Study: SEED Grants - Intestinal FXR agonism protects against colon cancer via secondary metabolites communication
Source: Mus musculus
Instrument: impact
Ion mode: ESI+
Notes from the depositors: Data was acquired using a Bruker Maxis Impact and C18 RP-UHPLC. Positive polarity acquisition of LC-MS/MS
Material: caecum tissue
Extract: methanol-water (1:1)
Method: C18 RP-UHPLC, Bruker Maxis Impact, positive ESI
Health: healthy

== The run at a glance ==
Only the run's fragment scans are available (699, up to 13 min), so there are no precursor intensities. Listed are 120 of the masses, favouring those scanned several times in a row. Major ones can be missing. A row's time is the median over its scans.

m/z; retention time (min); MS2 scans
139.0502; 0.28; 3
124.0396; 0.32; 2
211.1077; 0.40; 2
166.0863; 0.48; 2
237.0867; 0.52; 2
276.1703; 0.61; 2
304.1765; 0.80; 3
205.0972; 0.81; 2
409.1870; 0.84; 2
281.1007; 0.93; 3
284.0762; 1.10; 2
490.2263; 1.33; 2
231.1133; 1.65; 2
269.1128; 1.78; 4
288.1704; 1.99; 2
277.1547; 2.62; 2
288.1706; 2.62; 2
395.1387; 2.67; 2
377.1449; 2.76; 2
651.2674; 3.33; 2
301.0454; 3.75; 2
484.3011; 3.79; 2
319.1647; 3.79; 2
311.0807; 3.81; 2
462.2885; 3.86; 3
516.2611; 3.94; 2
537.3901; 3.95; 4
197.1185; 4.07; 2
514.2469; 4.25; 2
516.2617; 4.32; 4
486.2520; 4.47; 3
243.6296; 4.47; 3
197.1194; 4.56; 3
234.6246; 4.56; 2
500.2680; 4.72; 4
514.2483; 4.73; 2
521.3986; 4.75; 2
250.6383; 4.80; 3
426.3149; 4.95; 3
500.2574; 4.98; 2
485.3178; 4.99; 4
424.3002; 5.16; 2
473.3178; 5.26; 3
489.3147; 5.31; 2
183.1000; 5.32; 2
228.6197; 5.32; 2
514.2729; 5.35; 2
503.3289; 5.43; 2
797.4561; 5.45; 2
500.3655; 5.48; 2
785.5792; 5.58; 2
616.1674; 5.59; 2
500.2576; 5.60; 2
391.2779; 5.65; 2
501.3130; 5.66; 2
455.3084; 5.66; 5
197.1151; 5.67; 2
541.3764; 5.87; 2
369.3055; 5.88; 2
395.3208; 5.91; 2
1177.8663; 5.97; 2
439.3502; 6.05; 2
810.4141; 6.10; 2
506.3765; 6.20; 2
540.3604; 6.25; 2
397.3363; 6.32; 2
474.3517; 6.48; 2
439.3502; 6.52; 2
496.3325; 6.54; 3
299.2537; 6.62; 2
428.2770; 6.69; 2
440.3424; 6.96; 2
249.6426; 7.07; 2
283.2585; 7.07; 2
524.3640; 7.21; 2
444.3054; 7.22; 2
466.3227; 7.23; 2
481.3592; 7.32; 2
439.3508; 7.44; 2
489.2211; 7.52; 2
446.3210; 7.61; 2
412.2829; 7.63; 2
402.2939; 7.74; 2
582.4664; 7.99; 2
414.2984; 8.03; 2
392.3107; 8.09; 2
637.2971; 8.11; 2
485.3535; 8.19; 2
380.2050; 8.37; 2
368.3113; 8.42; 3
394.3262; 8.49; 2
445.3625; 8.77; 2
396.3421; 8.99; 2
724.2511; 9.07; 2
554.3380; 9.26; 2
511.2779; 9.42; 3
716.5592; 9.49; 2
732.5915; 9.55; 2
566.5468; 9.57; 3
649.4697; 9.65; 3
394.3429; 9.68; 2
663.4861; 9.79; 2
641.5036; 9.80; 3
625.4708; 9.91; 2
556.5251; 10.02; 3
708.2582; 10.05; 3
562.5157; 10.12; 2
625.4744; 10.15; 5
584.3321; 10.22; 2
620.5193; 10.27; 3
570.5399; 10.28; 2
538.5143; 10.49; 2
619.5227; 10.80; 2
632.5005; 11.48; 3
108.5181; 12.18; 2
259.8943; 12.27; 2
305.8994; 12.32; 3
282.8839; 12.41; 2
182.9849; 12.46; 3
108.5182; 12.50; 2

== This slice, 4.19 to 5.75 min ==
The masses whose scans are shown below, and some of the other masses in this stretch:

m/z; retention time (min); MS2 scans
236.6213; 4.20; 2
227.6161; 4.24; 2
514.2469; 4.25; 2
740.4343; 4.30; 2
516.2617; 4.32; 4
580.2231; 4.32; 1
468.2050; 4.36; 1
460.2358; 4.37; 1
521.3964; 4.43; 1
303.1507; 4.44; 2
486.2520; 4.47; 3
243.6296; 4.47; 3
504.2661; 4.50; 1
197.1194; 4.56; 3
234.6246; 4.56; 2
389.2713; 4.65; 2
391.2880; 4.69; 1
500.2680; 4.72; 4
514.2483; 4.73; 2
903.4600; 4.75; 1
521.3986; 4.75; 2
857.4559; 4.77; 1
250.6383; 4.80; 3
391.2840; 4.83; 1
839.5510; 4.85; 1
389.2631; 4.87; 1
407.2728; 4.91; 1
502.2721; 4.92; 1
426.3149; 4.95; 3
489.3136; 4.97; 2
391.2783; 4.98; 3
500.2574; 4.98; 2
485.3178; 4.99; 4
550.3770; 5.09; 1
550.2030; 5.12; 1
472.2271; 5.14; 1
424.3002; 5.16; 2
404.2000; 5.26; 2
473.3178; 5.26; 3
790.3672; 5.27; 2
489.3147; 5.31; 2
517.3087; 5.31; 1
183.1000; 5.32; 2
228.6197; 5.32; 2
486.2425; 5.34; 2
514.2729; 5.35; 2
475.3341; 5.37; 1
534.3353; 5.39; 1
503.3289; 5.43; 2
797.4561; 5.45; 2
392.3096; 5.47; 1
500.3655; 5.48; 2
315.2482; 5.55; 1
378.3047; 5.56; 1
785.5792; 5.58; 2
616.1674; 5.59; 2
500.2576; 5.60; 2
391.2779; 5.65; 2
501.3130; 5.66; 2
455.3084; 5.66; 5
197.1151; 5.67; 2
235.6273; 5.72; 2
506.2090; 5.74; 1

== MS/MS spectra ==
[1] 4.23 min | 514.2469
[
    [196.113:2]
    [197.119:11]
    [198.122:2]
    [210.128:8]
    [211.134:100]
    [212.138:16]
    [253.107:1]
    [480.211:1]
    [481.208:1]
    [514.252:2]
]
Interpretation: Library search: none. Formula: undetermined.

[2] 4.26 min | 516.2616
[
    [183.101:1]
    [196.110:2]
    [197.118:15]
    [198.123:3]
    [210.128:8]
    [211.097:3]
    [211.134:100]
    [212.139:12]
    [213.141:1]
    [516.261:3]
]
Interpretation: Ion formula probably C28H38NO8+. A better scan would help confirm this.

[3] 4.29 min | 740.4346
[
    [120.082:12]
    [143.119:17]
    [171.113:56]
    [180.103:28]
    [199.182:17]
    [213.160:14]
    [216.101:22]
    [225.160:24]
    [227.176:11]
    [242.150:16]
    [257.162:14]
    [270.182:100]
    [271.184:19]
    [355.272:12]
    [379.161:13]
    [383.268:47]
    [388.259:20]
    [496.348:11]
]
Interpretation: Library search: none. Formula: undetermined. By mass alone: 120.082 C8H10N+.

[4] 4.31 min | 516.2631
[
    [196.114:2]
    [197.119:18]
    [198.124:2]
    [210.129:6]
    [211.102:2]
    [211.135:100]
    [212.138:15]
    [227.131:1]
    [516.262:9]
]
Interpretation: Ion formula probably C28H38NO8+. A better scan would help confirm this.

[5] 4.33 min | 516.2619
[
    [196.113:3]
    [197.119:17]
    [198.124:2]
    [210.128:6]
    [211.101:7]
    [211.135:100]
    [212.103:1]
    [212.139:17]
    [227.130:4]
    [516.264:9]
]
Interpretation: Ion formula probably C28H38NO8+. A better scan would help confirm this.

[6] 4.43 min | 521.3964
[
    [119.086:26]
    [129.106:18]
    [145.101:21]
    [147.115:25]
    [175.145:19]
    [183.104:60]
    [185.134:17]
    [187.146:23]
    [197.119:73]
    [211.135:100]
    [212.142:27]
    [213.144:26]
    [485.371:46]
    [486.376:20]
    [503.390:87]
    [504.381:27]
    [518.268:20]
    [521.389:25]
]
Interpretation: [M+H]+ of C30H52N2O5; probably Lys-CDCA, CC(CCC(=O)NC(CCCCN)C(=O)O)C1CCC2C3C(O)CC4CC(O)CCC4(C)C3CCC12C or a near isomer.

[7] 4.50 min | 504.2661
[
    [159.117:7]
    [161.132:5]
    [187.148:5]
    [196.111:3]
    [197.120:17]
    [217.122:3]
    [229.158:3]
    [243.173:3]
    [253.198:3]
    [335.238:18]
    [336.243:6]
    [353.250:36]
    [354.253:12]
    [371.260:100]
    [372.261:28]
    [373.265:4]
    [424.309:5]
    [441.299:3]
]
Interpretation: Ion formula probably C24H42NO8S+. A better scan would help confirm this.
Ranked candidates for C24H38O8S [M+NH4]+:
  CC(CCC(=O)O)C1CCC2C3C(OS(=O)(=O)O)CC4CC(=O)CCC4(C)C3CC(O)C12C, p=0.11
  none of these, p=0.89

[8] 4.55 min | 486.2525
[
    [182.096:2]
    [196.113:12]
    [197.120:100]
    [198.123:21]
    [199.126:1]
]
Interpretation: Ion formula probably C24H40NO7S+. Another ion of the same compound would help confirm this.

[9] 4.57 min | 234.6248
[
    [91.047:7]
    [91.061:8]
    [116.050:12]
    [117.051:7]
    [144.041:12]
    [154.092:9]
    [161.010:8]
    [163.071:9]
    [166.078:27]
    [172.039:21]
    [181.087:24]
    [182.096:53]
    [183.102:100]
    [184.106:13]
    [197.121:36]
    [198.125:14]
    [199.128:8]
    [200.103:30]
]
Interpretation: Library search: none. Formula: undetermined.

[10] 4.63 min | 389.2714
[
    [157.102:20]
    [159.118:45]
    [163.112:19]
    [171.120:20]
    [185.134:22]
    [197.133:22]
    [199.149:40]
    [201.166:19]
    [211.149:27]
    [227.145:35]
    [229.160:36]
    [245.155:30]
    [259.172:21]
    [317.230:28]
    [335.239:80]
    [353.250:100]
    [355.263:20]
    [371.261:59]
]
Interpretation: Composition C24H37O4+; not identified further. Likely class: Steroids and steroid derivatives.

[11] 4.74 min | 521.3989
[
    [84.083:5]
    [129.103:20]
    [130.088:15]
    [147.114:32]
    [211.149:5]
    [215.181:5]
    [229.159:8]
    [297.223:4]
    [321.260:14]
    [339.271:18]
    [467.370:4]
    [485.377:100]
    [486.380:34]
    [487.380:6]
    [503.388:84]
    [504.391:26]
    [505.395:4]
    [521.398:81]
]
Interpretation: [M+H]+ of Lys-DCA (C30H52N2O5); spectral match. CC(CCC(=O)NC(CCCCN)C(=O)O)C1CCC2C3CCC4CC(O)CCC4(C)C3CC(O)C12C The isomer Lys-CDCA (CC(CCC(=O)NC(CCCCN)C(=O)O)C1CCC2C3C(O)CC4CC(O)CCC4(C)C3CCC12C) fits about as well.

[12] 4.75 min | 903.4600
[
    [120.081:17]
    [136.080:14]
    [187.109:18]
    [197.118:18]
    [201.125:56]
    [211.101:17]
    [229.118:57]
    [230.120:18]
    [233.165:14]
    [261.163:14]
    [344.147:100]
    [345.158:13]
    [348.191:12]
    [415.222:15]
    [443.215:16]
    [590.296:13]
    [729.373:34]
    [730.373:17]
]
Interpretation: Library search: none. Formula: undetermined. By mass alone: 120.081 C8H10N+. Commonly read as 120.081 (phenylalanine immonium), though other structures fit.

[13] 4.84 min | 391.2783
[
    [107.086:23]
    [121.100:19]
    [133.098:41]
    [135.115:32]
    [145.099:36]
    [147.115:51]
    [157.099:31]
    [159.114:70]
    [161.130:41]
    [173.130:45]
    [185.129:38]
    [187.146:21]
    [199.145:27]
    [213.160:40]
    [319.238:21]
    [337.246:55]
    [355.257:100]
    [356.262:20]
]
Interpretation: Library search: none. Formula: undetermined. Precursor loses 2 H2O to 355.257, 3 H2O to 337.246. By mass alone: 107.086 C8H11+.

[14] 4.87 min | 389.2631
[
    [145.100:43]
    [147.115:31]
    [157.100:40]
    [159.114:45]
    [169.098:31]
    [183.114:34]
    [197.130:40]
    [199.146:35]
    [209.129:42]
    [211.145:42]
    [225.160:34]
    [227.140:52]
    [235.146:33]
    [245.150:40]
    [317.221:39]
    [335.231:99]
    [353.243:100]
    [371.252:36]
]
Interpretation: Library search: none. Ranked ion formulas (unconfirmed): C19H37N2O6+, score 0.47. Precursor loses H2O to 371.252, 2 H2O to 353.243, 3 H2O to 335.231.

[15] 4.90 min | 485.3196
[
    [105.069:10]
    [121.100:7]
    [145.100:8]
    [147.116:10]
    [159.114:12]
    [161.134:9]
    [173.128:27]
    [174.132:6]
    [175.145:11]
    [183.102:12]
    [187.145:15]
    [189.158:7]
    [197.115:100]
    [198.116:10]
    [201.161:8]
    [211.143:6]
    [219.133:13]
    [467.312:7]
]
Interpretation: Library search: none. Ranked ion formulas (unconfirmed): C25H45N2O7+, score 0.52. The first would be C25H44N2O7 as [M+H]+. If C25H45N2O7+: assigned ions: 219.133 C9H19N2O4+, 197.115 C6H17N2O5+, 187.145 C9H19N2O2+, 173.128 C8H17N2O2+.

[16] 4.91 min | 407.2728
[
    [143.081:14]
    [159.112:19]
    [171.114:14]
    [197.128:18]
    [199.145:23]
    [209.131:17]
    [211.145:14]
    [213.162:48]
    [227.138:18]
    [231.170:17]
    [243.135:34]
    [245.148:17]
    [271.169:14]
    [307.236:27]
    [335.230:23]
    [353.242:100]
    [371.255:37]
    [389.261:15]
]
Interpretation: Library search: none. Formula: undetermined. Precursor loses H2O to 389.261, 2 H2O to 371.255, 3 H2O to 353.242.

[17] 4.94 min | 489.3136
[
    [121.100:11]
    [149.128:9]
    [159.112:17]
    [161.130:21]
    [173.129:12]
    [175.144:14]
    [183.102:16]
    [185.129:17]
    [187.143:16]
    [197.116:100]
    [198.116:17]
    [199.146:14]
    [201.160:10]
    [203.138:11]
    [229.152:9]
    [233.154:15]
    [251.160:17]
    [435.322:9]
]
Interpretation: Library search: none. Formula: undetermined. By mass alone: 149.128 C6H17N2O2+.

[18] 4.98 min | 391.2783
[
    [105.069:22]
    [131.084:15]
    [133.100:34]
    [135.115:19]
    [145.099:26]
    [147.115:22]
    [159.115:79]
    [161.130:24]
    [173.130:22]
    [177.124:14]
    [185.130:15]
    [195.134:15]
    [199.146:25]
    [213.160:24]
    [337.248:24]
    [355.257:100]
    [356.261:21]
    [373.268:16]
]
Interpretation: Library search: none. Formula: undetermined. Precursor loses H2O to 373.268, 2 H2O to 355.257, 3 H2O to 337.248.

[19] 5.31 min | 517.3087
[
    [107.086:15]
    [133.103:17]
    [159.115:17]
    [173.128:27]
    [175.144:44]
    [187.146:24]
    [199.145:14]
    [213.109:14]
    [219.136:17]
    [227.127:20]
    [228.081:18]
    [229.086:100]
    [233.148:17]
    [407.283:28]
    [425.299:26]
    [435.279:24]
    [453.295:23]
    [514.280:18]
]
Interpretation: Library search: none. Formula: undetermined. Precursor loses CH2O2 + H2O to 453.295. By mass alone: 133.103 C10H13+, 107.086 C8H11+.

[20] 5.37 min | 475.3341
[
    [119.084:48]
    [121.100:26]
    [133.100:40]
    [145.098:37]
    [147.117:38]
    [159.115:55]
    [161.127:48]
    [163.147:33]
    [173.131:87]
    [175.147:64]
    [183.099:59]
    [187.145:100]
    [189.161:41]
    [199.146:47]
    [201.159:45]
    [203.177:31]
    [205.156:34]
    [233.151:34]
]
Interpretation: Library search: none. Formula: undetermined. By mass alone: 147.117 C11H15+.

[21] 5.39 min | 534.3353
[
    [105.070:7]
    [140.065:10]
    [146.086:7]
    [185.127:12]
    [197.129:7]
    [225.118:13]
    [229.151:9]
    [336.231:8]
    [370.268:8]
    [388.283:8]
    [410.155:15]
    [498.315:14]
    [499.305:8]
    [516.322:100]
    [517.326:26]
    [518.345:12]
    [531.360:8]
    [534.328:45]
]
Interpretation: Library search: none. Formula: undetermined. Precursor loses 2 H2O to 498.315. By mass alone: 105.070 C8H9+.

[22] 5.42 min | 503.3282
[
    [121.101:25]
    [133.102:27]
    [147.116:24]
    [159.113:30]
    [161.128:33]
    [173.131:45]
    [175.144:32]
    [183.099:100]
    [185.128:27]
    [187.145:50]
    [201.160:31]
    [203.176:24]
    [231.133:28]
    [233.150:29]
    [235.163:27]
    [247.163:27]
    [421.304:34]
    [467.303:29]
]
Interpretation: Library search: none. Formula: undetermined. By mass alone: 133.102 C10H13+, 121.101 C9H13+.

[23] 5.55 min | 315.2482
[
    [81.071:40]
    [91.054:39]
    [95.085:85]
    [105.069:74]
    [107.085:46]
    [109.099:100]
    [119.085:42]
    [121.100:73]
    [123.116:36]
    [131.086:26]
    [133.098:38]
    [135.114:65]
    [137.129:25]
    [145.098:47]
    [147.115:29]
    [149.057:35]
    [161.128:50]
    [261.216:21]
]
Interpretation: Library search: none. Formula: undetermined. Precursor loses 3 H2O to 261.216. By mass alone: 95.085 C7H11+, 81.071 C6H9+.

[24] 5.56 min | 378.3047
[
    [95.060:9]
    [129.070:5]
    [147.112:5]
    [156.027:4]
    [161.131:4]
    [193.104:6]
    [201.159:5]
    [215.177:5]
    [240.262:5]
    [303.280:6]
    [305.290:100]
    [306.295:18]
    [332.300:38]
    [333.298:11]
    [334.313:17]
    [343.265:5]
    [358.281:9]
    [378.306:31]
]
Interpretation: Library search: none. Formula: undetermined. Precursor loses CH2O2 to 332.300. By mass alone: 147.112 C6H15N2O2+.

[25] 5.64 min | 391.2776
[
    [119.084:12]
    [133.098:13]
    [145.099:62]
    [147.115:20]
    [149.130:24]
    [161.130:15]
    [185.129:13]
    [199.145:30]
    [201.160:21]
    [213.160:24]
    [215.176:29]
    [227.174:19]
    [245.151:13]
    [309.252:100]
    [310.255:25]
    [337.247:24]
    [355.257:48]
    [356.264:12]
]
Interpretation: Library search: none. Formula: undetermined. Precursor loses 2 H2O to 355.257, 3 H2O to 337.247.

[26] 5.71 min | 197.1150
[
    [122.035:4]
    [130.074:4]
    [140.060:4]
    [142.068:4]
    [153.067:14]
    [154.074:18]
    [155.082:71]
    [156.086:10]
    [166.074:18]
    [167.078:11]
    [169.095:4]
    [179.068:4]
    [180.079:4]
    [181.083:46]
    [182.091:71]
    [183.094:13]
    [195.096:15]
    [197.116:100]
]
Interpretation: Ion formula probably C14H14N+. What was isolated is the M+1 isotope of that ion.

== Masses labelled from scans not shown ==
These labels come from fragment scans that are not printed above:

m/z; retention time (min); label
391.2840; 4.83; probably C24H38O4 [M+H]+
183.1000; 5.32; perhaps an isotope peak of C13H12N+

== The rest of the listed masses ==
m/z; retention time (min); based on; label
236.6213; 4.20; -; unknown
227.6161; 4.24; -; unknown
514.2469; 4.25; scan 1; unknown
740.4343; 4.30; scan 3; unknown
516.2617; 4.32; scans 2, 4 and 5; tentatively C28H38NO8+
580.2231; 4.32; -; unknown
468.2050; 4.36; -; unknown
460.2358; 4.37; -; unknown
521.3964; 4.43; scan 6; likely Lys-CDCA or an isomer, C30H52N2O5 [M+H]+
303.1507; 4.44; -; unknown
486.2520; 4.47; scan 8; tentatively C24H40NO7S+
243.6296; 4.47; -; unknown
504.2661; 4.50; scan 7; tentatively C24H42NO8S+
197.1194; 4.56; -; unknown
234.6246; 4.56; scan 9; unknown
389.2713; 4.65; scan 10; C24H37O4+
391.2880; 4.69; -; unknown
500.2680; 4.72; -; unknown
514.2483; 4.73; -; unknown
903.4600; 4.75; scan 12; unknown
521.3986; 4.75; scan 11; putatively Lys-DCA or an isomer, C30H52N2O5 [M+H]+
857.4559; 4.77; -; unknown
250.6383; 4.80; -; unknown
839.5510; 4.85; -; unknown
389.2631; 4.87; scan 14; unknown
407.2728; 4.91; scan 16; unknown
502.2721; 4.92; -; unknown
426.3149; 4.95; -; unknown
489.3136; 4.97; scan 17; unknown
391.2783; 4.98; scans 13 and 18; unknown
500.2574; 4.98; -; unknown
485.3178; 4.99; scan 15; unknown
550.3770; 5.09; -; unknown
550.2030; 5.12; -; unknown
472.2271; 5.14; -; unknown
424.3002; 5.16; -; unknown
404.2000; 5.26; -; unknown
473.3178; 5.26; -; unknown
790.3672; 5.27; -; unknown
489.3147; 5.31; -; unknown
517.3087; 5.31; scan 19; unknown
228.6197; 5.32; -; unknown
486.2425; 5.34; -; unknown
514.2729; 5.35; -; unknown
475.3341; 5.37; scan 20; unknown
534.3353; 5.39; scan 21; unknown
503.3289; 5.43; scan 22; unknown
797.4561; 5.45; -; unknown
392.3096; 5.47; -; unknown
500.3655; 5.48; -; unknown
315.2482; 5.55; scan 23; unknown
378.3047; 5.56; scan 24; unknown
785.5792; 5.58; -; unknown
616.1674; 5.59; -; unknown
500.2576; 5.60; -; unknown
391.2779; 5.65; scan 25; unknown
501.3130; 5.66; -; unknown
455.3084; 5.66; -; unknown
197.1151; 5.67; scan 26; perhaps an isotope peak of C14H14N+
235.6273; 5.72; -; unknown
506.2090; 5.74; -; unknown